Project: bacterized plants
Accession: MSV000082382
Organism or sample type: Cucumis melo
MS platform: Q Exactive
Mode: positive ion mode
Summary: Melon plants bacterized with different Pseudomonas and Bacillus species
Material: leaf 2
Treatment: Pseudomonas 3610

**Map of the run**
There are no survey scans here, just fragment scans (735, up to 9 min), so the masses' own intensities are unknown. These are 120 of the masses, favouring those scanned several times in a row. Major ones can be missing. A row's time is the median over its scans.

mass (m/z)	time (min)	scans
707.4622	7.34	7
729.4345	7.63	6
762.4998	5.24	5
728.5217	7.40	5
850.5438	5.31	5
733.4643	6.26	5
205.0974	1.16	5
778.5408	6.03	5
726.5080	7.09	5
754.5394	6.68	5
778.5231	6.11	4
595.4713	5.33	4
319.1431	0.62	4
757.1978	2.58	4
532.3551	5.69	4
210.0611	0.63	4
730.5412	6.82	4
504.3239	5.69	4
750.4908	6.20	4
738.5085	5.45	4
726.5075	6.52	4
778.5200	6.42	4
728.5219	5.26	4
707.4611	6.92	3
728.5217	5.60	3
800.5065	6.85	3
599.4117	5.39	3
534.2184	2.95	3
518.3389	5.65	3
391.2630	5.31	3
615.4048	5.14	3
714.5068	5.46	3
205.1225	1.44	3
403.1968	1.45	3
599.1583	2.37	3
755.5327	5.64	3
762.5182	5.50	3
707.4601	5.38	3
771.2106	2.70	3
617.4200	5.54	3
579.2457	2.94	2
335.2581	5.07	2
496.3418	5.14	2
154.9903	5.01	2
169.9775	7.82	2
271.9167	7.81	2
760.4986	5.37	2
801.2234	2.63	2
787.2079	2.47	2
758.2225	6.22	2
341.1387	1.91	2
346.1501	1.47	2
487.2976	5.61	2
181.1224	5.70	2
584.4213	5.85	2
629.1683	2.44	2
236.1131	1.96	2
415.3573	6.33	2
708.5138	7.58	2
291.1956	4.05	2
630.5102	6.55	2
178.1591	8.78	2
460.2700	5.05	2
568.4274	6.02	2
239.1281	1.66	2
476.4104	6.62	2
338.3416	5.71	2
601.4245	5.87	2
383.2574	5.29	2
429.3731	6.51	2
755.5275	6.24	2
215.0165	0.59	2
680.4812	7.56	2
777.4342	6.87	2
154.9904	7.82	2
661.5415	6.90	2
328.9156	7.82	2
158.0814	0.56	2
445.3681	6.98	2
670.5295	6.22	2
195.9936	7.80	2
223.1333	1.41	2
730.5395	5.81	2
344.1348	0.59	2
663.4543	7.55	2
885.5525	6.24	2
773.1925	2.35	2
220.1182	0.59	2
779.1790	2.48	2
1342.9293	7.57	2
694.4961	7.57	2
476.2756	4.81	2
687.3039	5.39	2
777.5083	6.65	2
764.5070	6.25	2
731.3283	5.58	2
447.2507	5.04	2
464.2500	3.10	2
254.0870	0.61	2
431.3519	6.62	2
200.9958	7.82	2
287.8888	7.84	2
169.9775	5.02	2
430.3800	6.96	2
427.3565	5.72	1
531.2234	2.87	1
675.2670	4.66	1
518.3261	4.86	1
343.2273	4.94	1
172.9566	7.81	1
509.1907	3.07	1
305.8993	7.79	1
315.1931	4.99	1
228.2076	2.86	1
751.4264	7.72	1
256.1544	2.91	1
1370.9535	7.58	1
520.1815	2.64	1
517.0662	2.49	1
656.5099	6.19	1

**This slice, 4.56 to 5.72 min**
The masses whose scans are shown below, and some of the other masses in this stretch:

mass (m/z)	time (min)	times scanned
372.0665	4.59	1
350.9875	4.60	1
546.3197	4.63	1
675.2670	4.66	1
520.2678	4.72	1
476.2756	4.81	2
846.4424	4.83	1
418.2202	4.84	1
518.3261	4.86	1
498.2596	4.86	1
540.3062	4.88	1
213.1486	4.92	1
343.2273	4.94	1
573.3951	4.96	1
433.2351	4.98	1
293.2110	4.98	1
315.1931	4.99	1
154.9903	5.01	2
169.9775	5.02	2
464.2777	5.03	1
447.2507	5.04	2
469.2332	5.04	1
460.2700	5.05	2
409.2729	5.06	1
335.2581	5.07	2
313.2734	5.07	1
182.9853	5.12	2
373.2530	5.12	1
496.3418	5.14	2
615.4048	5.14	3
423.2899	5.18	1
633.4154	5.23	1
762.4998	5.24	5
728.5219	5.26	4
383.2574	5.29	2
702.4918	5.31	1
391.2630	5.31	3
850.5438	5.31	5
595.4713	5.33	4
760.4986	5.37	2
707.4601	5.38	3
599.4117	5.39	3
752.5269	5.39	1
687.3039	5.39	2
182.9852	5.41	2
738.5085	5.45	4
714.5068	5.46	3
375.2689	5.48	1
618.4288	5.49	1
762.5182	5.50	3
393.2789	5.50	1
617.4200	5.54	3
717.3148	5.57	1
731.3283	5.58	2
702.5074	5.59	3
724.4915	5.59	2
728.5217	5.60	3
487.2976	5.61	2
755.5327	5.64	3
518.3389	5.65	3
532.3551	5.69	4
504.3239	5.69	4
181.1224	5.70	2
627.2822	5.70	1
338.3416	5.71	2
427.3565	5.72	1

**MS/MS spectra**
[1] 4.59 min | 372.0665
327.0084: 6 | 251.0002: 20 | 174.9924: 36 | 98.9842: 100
Ranked ion formulas (unconfirmed): C9H20NNaO11P+ 0.29. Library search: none.

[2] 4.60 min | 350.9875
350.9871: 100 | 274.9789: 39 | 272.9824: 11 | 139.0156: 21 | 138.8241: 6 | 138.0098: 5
Reads as inorganic or metal-containing ion. (p = 0.80)

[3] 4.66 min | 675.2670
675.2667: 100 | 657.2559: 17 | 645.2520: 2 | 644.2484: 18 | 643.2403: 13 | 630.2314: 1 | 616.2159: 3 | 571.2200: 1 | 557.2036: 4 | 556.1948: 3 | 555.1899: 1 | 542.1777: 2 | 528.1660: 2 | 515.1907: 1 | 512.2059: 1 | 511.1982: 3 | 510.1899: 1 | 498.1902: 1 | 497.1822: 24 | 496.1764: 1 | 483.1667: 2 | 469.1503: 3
Neutral losses: H2O to 657.2559, CH4O to 643.2403. Ranked ion formulas (unconfirmed): C35H39N4O10+ 0.38. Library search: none.

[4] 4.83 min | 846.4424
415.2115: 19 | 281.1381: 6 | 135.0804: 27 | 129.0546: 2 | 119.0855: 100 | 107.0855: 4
Low-mass fragments fit 135.0804 C9H11O+, 119.0855 C9H11+. No confident formula. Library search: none.

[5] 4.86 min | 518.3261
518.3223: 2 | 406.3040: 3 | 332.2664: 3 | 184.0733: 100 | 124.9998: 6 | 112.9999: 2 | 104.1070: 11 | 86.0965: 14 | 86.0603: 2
Lipid: LPC 18:3 (C26H48NO7P, [M+H]+).
Assigned peaks: 86.0965 = C5H12N+; 104.1070 = C5H14NO+; 124.9998 = C2H6O4P+; 184.0733 = C5H15NO4P+; 518.3223 = precursor

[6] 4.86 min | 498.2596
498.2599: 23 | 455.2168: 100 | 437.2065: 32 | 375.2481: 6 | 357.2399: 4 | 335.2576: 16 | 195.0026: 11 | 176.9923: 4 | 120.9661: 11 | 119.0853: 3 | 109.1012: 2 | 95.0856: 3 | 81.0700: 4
Tentatively the lipid LPE 18:3 (C23H42NO7P, [M+Na]+). (p = 0.63).
Assigned peaks: 81.0700 = C6H9+; 195.0026 = C3H9NaO6P+; 335.2576 = C21H35O3+; 437.2065 = C21H35NaO6P+ (loss of C2H7NO); 455.2168 = C21H37NaO7P+ (loss of C2H5N); 498.2599 = precursor

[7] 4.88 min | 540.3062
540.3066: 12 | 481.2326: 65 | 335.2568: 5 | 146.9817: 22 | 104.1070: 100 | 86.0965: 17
Appears at about the same time as scan 5, and the two masses fit one molecule, C26H48NO7P, as [M+H]+ there and [M+Na]+ here. That would make the ion C26H48NNaO7P+.
Assigned peaks: 86.0965 = C5H12N+; 104.1070 = C5H14NO+; 146.9817 = C2H5NaO4P+; 481.2326 = C23H39NaO7P+ (loss of C3H9N); 540.3066 = precursor

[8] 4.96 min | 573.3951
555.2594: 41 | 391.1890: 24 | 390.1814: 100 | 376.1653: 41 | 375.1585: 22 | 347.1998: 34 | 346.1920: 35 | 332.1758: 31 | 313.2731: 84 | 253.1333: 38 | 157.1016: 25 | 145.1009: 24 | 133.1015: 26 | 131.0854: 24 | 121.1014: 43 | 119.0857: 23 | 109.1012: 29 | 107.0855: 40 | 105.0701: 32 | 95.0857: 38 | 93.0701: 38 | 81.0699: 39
Low-mass fragments fit 157.1016 C12H13+, 145.1009 C11H13+, 133.1015 C10H13+, 131.0854 C10H11+, 121.1014 C9H13+, 119.0857 C9H11+, 109.1012 C8H13+, 107.0855 C8H11+, 105.0701 C8H9+, 95.0857 C7H11+, 93.0701 C7H9+, 81.0699 C6H9+. Ranked ion formulas (unconfirmed): C38H53O4+ 0.49. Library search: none.

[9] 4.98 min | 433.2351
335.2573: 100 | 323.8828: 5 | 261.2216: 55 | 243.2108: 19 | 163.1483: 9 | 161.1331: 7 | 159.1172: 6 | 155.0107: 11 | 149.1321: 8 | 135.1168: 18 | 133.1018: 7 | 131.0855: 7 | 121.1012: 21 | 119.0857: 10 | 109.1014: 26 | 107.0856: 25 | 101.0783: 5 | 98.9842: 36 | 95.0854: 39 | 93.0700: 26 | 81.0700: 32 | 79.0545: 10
Tentatively the lipid LPA 18:3 (C21H37O7P, [M+H]+). (p = 0.50).
Assigned peaks: 79.0545 = C6H7+; 81.0700 = C6H9+; 93.0700 = C7H9+; 95.0854 = C7H11+; 98.9842 = H4O4P+; 107.0856 = C8H11+; 109.1014 = C8H13+; 119.0857 = C9H11+; 121.1012 = C9H13+; 131.0855 = C10H11+; 133.1018 = C10H13+; 135.1168 = C10H15+; 149.1321 = C11H17+; 155.0107 = C3H8O5P+; 159.1172 = C12H15+; 161.1331 = C12H17+; 163.1483 = C12H19+; 243.2108 = C18H27+; 261.2216 = C18H29O+; 335.2573 = C21H35O3+ (loss of H3PO4)

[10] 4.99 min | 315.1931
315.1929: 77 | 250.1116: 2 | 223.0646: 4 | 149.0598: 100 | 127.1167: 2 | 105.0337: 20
Likely formula C18H28O3 ([M+Na]+, ion C18H28NaO3+). (p = 0.73). Class: Fatty Acyls. Another ion of the same compound would help confirm this.
Assigned peaks: 105.0337 = C7H5O+; 149.0598 = C9H9O2+; 315.1929 = precursor

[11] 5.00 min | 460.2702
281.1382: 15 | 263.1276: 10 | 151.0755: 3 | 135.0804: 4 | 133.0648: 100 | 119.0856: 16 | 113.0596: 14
Tentative composition C26H38NO6+. (p = 0.84).
Assigned peaks: 113.0596 = C6H9O2+; 119.0856 = C9H11+; 133.0648 = C9H9O+; 263.1276 = C15H19O4+; 281.1382 = C15H21O5+

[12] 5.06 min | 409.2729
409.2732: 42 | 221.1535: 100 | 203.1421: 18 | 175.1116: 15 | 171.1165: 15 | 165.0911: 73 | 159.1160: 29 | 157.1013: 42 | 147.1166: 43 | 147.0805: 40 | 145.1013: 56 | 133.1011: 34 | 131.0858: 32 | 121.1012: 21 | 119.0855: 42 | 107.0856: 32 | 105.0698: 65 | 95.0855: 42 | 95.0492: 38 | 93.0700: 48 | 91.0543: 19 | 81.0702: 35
Likely formula C27H36O3 ([M+H]+, ion C27H37O3+). (p = 0.81). Class: Prenol lipids.
Assigned peaks: 81.0702 = C6H9+; 91.0543 = C7H7+; 93.0700 = C7H9+; 95.0492 = C6H7O+; 95.0855 = C7H11+; 105.0698 = C8H9+; 107.0856 = C8H11+; 119.0855 = C9H11+; 121.1012 = C9H13+; 131.0858 = C10H11+; 133.1011 = C10H13+; 145.1013 = C11H13+; 147.0805 = C10H11O+; 147.1166 = C11H15+; 157.1013 = C12H13+; 159.1160 = C12H15+; 165.0911 = C10H13O2+; 171.1165 = C13H15+; 175.1116 = C12H15O+; 203.1421 = C14H19O+; 221.1535 = C14H21O2+; 409.2732 = precursor
Ranked candidates for C27H36O3 [M+H]+: 23% Apo-10'-violaxanthal, CC(C=CC=O)=CC=CC=C(C)C=CC=C(C)C=CC12OC1(C)CC(O)CC2(C)C; 5% CC(C=CC=O)=CC=CC=C(C)C=CC=C(C)C1C=C2C(C)(C)CC(O)CC2(C)O1 (in silico); 3% CC(=O)CCCC(C)(C)C(=O)C=CC(C)=CC=CC(C)=CC=CC=C(C)C=CC=O; 69% not listed

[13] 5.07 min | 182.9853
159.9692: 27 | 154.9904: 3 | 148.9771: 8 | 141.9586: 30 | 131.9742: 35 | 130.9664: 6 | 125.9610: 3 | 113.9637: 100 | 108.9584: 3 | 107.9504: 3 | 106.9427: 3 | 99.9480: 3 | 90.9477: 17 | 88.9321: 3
Reads as inorganic or metal-containing ion. (p = 0.80)

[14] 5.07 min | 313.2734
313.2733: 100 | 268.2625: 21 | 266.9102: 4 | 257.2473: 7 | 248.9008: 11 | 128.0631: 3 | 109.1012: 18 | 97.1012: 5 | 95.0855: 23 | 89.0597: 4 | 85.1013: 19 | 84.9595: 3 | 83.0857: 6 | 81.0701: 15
Probably MG 16:0, C19H38O4, as [M+H-H2O]+. (p = 0.81).
Assigned peaks: 81.0701 = C6H9+; 83.0857 = C6H11+; 85.1013 = C6H13+; 95.0855 = C7H11+; 97.1012 = C7H13+; 109.1012 = C8H13+; 257.2473 = C16H33O2+ (loss of C3H4O); 313.2733 = precursor

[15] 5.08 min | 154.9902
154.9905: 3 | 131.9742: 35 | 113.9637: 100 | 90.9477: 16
Reads as inorganic or metal-containing ion. (p = 0.80)

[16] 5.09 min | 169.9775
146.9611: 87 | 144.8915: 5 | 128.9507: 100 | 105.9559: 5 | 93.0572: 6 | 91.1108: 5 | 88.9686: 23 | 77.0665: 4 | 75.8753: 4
Reads as inorganic or metal-containing ion. (p = 0.80)

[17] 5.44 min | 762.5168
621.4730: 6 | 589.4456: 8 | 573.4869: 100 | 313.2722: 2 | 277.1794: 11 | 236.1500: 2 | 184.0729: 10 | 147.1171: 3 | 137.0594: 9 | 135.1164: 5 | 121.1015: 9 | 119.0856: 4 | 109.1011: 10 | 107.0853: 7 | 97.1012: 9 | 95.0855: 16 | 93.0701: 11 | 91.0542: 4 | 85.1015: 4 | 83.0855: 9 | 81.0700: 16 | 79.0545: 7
Low-mass fragments fit 135.1164 C10H15+, 121.1015 C9H13+, 109.1011 C8H13+, 107.0853 C8H11+, 97.1012 C7H13+, 95.0855 C7H11+, 93.0701 C7H9+, 83.0855 C6H11+, 81.0700 C6H9+, 79.0545 C6H7+. No confident formula. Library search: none.

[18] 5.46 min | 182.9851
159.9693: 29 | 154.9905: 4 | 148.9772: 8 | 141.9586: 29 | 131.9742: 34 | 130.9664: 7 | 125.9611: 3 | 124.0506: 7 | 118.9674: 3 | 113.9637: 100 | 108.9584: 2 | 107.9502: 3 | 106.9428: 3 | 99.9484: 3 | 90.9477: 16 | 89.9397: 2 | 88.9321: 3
Reads as inorganic or metal-containing ion. (p = 0.80)

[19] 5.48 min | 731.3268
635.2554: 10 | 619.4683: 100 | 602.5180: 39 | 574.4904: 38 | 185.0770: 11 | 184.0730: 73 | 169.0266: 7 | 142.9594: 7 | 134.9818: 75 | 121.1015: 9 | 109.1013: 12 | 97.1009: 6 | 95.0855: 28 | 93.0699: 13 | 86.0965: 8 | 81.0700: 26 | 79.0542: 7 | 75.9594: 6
Low-mass fragments fit 121.1015 C9H13+, 109.1013 C8H13+, 97.1009 C7H13+, 95.0855 C7H11+, 93.0699 C7H9+, 86.0965 C5H12N+, 81.0700 C6H9+, 79.0542 C6H7+. No confident formula. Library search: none.

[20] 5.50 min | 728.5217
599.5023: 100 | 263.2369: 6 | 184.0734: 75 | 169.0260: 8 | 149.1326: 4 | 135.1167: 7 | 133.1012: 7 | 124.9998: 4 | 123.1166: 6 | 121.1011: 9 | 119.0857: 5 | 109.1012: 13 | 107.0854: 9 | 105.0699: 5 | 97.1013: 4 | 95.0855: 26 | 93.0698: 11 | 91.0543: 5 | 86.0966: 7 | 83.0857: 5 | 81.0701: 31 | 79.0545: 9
Tentative composition C40H75NO8P+. (p = 0.58).
Assigned peaks: 79.0545 = C6H7+; 81.0701 = C6H9+; 83.0857 = C6H11+; 86.0966 = C5H12N+; 91.0543 = C7H7+; 93.0698 = C7H9+; 95.0855 = C7H11+; 97.1013 = C7H13+; 105.0699 = C8H9+; 107.0854 = C8H11+; 109.1012 = C8H13+; 119.0857 = C9H11+; 121.1011 = C9H13+; 123.1166 = C9H15+; 124.9998 = C2H6O4P+; 133.1012 = C10H13+; 135.1167 = C10H15+; 149.1326 = C11H17+; 169.0260 = C4H10O5P+; 184.0734 = C5H15NO4P+; 263.2369 = C18H31O+; 599.5023 = C39H67O4+

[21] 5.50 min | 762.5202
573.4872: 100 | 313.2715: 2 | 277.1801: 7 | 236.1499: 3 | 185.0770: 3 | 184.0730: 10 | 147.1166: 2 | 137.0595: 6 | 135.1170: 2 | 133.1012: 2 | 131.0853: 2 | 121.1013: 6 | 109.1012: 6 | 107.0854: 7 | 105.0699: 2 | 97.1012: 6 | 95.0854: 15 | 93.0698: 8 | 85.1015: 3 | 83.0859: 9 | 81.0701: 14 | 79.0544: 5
Low-mass fragments fit 121.1013 C9H13+, 109.1012 C8H13+, 107.0854 C8H11+, 97.1012 C7H13+, 95.0854 C7H11+, 93.0698 C7H9+, 83.0859 C6H11+, 81.0701 C6H9+, 79.0544 C6H7+. No confident formula. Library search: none.

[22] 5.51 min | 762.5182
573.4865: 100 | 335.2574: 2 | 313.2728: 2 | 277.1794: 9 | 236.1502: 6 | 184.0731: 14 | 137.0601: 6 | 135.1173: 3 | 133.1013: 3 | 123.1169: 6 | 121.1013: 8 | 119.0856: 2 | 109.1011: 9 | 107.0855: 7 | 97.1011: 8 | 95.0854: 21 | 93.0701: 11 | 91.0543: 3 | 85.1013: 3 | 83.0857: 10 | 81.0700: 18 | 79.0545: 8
Low-mass fragments fit 137.0601 C8H9O2+, 123.1169 C9H15+, 121.1013 C9H13+, 109.1011 C8H13+, 107.0855 C8H11+, 97.1011 C7H13+, 95.0854 C7H11+, 93.0701 C7H9+, 83.0857 C6H11+, 81.0700 C6H9+, 79.0545 C6H7+. No confident formula. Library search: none.

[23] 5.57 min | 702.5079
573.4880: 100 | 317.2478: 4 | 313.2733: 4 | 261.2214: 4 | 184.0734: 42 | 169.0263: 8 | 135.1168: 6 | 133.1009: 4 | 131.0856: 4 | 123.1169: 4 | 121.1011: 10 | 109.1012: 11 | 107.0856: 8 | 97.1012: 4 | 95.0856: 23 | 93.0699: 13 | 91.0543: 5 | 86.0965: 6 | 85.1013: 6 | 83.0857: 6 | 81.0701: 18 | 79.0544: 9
Ion formula C38H73NO8P+; adduct and structure open. (p = 0.98). Class: Glycerophospholipids.
Assigned peaks: 79.0544 = C6H7+; 81.0701 = C6H9+; 83.0857 = C6H11+; 85.1013 = C6H13+; 86.0965 = C5H12N+; 91.0543 = C7H7+; 93.0699 = C7H9+; 95.0856 = C7H11+; 97.1012 = C7H13+; 107.0856 = C8H11+; 109.1012 = C8H13+; 121.1011 = C9H13+; 123.1169 = C9H15+; 133.1009 = C10H13+; 135.1168 = C10H15+; 169.0263 = C4H10O5P+; 184.0734 = C5H15NO4P+; 261.2214 = C18H29O+; 313.2733 = C19H37O3+; 573.4880 = C37H65O4+

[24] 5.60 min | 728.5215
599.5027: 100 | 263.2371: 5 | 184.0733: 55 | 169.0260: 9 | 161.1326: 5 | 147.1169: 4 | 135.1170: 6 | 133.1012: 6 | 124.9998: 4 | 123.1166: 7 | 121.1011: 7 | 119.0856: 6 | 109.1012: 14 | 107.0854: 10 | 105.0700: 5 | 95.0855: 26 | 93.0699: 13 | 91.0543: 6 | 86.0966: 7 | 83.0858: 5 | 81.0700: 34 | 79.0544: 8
Tentative composition C40H75NO8P+. (p = 0.58).
Assigned peaks: 79.0544 = C6H7+; 81.0700 = C6H9+; 83.0858 = C6H11+; 86.0966 = C5H12N+; 91.0543 = C7H7+; 93.0699 = C7H9+; 95.0855 = C7H11+; 105.0700 = C8H9+; 107.0854 = C8H11+; 109.1012 = C8H13+; 119.0856 = C9H11+; 121.1011 = C9H13+; 123.1166 = C9H15+; 133.1012 = C10H13+; 135.1170 = C10H15+; 161.1326 = C12H17+; 169.0260 = C4H10O5P+; 184.0733 = C5H15NO4P+; 263.2371 = C18H31O+; 599.5027 = C39H67O4+

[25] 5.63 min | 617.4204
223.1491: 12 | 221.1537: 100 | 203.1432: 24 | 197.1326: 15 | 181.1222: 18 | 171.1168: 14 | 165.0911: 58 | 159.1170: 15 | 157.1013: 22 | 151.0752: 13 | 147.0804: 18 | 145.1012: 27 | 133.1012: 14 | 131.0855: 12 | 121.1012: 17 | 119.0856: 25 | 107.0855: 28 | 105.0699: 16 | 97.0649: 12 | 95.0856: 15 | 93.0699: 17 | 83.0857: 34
Likely formula C40H56O5 ([M+H]+, ion C40H57O5+). (p = 0.88). Class: Prenol lipids.
Assigned peaks: 83.0857 = C6H11+; 93.0699 = C7H9+; 95.0856 = C7H11+; 97.0649 = C6H9O+; 105.0699 = C8H9+; 107.0855 = C8H11+; 119.0856 = C9H11+; 121.1012 = C9H13+; 131.0855 = C10H11+; 133.1012 = C10H13+; 145.1012 = C11H13+; 147.0804 = C10H11O+; 151.0752 = C9H11O2+; 157.1013 = C12H13+; 159.1170 = C12H15+; 165.0911 = C10H13O2+; 171.1168 = C13H15+; 181.1222 = C11H17O2+; 197.1326 = C15H17+; 203.1432 = C14H19O+; 221.1537 = C14H21O2+; 223.1491 = C17H19+

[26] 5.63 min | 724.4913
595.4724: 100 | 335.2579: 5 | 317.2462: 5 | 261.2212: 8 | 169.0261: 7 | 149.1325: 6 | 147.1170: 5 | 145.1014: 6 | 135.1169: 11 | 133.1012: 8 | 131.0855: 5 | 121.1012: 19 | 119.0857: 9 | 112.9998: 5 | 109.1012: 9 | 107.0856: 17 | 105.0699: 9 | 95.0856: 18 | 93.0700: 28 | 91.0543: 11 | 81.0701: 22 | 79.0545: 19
Tentative composition C38H72NNaO8P+. Another ion of the same compound would help confirm this. (p = 0.87).
Assigned peaks: 79.0545 = C6H7+; 81.0701 = C6H9+; 91.0543 = C7H7+; 93.0700 = C7H9+; 95.0856 = C7H11+; 105.0699 = C8H9+; 107.0856 = C8H11+; 109.1012 = C8H13+; 119.0857 = C9H11+; 121.1012 = C9H13+; 131.0855 = C10H11+; 133.1012 = C10H13+; 135.1169 = C10H15+; 145.1014 = C11H13+; 147.1170 = C11H15+; 149.1325 = C11H17+; 261.2212 = C18H29O+; 317.2462 = C19H34NaO2+; 335.2579 = C21H35O3+

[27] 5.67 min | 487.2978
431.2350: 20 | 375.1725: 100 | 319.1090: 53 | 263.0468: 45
Tentatively CC(C)(C)c1cc2c(c(C(C)(C)C)c1)OP(=O)(O)Oc1c(cc(C(C)(C)C)cc1C(C)(C)C)C2 (C29H43O4P, [M+H]+). (p = 0.54). Class: Organic phosphoric acids and derivatives.
Assigned peaks: 263.0468 = C13H12O4P+; 319.1090 = C17H20O4P+; 375.1725 = C21H28O4P+; 431.2350 = C25H36O4P+ (loss of C4H8)
Ranked candidates for C29H43O4P [M+H]+: 54% CC(C)(C)c1cc2c(c(C(C)(C)C)c1)OP(=O)(O)Oc1c(cc(C(C)(C)C)cc1C(C)(C)C)C2; 4% CC(C)(C)c1ccc2c(C(C)(C)C)c1Cc1c(C(C)(C)C)ccc(c1C(C)(C)C)OP(=O)(O)O2; 4% COP1(=O)Oc2c(cc(C(C)(C)C)cc2C(C)(C)C)-c2cc(C(C)(C)C)cc(C(C)(C)C)c2O1; 4% CC(C)(C)c1cc2c(c(C(C)(C)C)c1)Cc1c(cc(C(C)(C)C)cc1C(C)(C)C)OP(=O)(O)O2; 34% not listed

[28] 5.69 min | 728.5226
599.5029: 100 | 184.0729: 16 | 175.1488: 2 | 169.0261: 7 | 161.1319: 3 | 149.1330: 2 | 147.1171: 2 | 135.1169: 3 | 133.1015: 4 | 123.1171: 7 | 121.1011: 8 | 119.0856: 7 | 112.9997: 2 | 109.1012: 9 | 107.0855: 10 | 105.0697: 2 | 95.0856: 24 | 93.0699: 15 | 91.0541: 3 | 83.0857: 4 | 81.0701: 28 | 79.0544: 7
Tentative composition C40H75NO8P+. (p = 0.85). Class: Glycerophospholipids.
Assigned peaks: 79.0544 = C6H7+; 81.0701 = C6H9+; 93.0699 = C7H9+; 95.0856 = C7H11+; 107.0855 = C8H11+; 109.1012 = C8H13+; 119.0856 = C9H11+; 121.1011 = C9H13+; 123.1171 = C9H15+; 169.0261 = C4H10O5P+; 184.0729 = C5H15NO4P+; 599.5029 = C39H67O4+

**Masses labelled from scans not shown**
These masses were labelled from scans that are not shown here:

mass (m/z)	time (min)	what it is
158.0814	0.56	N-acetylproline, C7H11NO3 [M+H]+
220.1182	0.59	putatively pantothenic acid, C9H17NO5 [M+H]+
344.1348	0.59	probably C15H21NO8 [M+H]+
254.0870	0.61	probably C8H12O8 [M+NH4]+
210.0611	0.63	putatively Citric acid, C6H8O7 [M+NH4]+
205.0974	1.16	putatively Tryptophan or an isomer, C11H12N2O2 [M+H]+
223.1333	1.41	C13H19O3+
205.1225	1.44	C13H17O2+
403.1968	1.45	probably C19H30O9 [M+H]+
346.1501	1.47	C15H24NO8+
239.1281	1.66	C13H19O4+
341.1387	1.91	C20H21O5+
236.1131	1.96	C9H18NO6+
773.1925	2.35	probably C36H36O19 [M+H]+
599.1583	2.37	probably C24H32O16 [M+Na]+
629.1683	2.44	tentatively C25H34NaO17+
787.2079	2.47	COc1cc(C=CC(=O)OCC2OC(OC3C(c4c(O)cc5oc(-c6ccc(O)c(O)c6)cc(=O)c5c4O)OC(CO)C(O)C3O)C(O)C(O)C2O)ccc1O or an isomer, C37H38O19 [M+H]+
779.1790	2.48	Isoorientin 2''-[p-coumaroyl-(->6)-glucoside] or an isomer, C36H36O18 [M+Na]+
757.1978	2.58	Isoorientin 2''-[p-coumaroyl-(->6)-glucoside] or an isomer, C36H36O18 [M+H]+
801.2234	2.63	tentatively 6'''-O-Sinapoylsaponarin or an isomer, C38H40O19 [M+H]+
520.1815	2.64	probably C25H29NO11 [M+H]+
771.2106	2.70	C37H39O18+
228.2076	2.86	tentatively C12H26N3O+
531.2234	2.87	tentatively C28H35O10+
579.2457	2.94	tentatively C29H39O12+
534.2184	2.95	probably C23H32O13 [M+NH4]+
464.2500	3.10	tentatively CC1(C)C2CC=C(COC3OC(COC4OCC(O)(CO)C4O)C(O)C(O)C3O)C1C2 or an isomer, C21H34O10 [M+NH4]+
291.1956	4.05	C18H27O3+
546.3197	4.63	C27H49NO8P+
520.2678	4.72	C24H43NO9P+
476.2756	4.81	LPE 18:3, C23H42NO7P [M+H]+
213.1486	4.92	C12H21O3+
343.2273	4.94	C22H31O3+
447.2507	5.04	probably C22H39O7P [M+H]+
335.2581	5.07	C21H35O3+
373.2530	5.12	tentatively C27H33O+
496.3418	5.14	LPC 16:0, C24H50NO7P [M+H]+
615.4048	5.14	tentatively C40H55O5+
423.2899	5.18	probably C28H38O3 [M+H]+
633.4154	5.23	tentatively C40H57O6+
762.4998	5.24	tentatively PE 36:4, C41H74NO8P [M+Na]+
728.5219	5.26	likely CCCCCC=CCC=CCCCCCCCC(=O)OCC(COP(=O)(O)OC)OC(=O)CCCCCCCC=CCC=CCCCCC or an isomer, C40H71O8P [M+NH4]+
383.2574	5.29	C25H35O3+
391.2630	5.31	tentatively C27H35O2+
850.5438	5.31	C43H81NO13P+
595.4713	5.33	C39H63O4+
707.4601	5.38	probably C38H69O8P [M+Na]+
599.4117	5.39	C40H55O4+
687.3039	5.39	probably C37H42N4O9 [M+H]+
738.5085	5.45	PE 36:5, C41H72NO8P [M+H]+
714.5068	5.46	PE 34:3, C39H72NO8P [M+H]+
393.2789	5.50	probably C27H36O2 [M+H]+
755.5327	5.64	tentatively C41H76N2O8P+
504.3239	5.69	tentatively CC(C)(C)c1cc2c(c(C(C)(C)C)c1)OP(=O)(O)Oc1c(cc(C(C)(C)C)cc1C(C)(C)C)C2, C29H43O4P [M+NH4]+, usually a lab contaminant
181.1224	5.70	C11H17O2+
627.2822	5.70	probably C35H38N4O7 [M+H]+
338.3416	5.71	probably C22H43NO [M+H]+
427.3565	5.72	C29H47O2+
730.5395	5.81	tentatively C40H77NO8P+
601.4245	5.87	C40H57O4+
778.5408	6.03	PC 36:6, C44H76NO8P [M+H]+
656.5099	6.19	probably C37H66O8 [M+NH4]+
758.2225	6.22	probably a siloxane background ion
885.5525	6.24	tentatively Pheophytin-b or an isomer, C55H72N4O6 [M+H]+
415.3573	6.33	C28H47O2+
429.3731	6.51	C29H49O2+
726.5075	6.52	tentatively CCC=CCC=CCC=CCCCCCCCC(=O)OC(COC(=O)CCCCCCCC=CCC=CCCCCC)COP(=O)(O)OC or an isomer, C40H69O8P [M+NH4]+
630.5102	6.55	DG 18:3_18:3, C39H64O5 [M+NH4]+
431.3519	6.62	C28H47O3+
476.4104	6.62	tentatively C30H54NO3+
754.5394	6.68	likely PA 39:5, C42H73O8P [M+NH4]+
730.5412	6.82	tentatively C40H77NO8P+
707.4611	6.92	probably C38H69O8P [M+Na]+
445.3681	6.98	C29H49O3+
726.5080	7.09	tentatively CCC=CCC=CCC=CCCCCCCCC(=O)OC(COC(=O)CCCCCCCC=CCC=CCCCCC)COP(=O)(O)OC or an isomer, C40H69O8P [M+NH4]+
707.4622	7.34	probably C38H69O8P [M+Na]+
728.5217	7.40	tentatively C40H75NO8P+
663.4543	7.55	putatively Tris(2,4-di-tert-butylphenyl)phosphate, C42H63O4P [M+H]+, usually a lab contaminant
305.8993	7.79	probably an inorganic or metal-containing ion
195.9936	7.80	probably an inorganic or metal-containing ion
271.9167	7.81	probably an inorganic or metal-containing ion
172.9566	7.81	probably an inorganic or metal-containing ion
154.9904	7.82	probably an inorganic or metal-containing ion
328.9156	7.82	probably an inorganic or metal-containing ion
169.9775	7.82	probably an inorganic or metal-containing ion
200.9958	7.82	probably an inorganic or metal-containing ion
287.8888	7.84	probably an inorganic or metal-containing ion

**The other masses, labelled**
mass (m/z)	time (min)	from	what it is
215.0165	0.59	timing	probably [M+Na]+ of the molecule that gives 210.0611 (putatively Citric acid)
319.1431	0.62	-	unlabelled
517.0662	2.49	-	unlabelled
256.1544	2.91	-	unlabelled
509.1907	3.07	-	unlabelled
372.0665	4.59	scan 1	unlabelled
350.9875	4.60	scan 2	probably an inorganic or metal-containing ion
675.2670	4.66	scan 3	unlabelled
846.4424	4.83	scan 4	unlabelled
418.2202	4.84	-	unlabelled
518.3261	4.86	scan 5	LPC 18:3, C26H48NO7P [M+H]+
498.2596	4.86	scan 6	tentatively LPE 18:3, C23H42NO7P [M+Na]+
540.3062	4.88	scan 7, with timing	probably [M+Na]+ of the molecule that gives 518.3261 (LPC 18:3)
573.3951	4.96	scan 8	unlabelled
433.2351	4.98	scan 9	tentatively LPA 18:3, C21H37O7P [M+H]+
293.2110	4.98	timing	probably [M+H]+ of the molecule that gives 315.1931 (C18H28O3)
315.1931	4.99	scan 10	probably C18H28O3 [M+Na]+
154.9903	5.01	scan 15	probably an inorganic or metal-containing ion
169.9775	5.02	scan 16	probably an inorganic or metal-containing ion
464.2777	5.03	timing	probably [M+NH4]+ of the molecule that gives 447.2507 (C22H39O7P)
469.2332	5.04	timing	probably [M+Na]+ of the molecule that gives 447.2507 (C22H39O7P)
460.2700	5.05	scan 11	tentatively C26H38NO6+
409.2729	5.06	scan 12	probably C27H36O3 [M+H]+
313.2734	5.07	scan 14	likely MG 16:0, C19H38O4 [M+H-H2O]+
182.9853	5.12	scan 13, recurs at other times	probably an inorganic or metal-containing ion (perhaps background, or a peak's tail)
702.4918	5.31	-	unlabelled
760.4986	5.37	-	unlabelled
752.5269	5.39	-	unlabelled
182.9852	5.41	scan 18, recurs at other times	probably an inorganic or metal-containing ion (perhaps background, or a peak's tail)
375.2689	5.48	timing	probably [M+H-H2O]+ of the molecule that gives 393.2789 (C27H36O2)
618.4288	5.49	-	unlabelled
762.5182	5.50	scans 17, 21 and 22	unlabelled
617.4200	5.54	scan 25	probably C40H56O5 [M+H]+
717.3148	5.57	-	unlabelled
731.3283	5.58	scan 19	unlabelled
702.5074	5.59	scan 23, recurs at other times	C38H73NO8P+ (perhaps background, or a peak's tail)
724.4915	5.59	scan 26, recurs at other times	tentatively C38H72NNaO8P+ (perhaps background, or a peak's tail)
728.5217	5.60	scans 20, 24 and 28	tentatively C40H75NO8P+
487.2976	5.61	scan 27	tentatively CC(C)(C)c1cc2c(c(C(C)(C)C)c1)OP(=O)(O)Oc1c(cc(C(C)(C)C)cc1C(C)(C)C)C2, C29H43O4P [M+H]+, usually a lab contaminant
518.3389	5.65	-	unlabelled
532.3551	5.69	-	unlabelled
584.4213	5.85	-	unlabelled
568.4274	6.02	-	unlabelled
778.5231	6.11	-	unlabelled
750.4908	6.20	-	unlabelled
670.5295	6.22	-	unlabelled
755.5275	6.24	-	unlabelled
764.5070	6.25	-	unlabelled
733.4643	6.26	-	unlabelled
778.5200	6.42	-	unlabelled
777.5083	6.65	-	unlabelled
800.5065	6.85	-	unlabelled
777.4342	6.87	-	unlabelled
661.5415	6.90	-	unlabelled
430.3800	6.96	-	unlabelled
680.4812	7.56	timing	probably [M+NH4]+ of the molecule that gives 663.4543 (putatively Tris(2,4-di-tert-butylphenyl)phosphate), usually a lab contaminant
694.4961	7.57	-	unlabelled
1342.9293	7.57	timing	probably [2M+NH4]+ of the molecule that gives 663.4543 (putatively Tris(2,4-di-tert-butylphenyl)phosphate), usually a lab contaminant
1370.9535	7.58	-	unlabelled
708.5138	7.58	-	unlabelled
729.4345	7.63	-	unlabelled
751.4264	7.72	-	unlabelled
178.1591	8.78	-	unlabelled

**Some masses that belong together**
- At 0.63 min, 2 masses probably come from one molecule, putatively Citric acid (C6H8O7): 210.0611 [M+NH4]+ and 215.0165 [M+Na]+.
- At 4.86 min, 2 masses probably come from one molecule, LPC 18:3 (C26H48NO7P): 518.3261 [M+H]+ and 540.3062 [M+Na]+.
- At 4.99 min, 2 masses probably come from one molecule, C18H28O3: 315.1931 [M+Na]+ and 293.2110 [M+H]+.
- At 5.04 min, 3 masses probably come from one molecule, C22H39O7P: 447.2507 [M+H]+, 469.2332 [M+Na]+ and 464.2777 [M+NH4]+.
- At 5.50 min, 2 masses probably come from one molecule, C27H36O2: 393.2789 [M+H]+ and 375.2689 [M+H-H2O]+.
- At 7.55 min, 3 masses probably come from one molecule, putatively Tris(2,4-di-tert-butylphenyl)phosphate (C42H63O4P), usually a lab contaminant: 663.4543 [M+H]+, 680.4812 [M+NH4]+ and 1342.9293 [2M+NH4]+.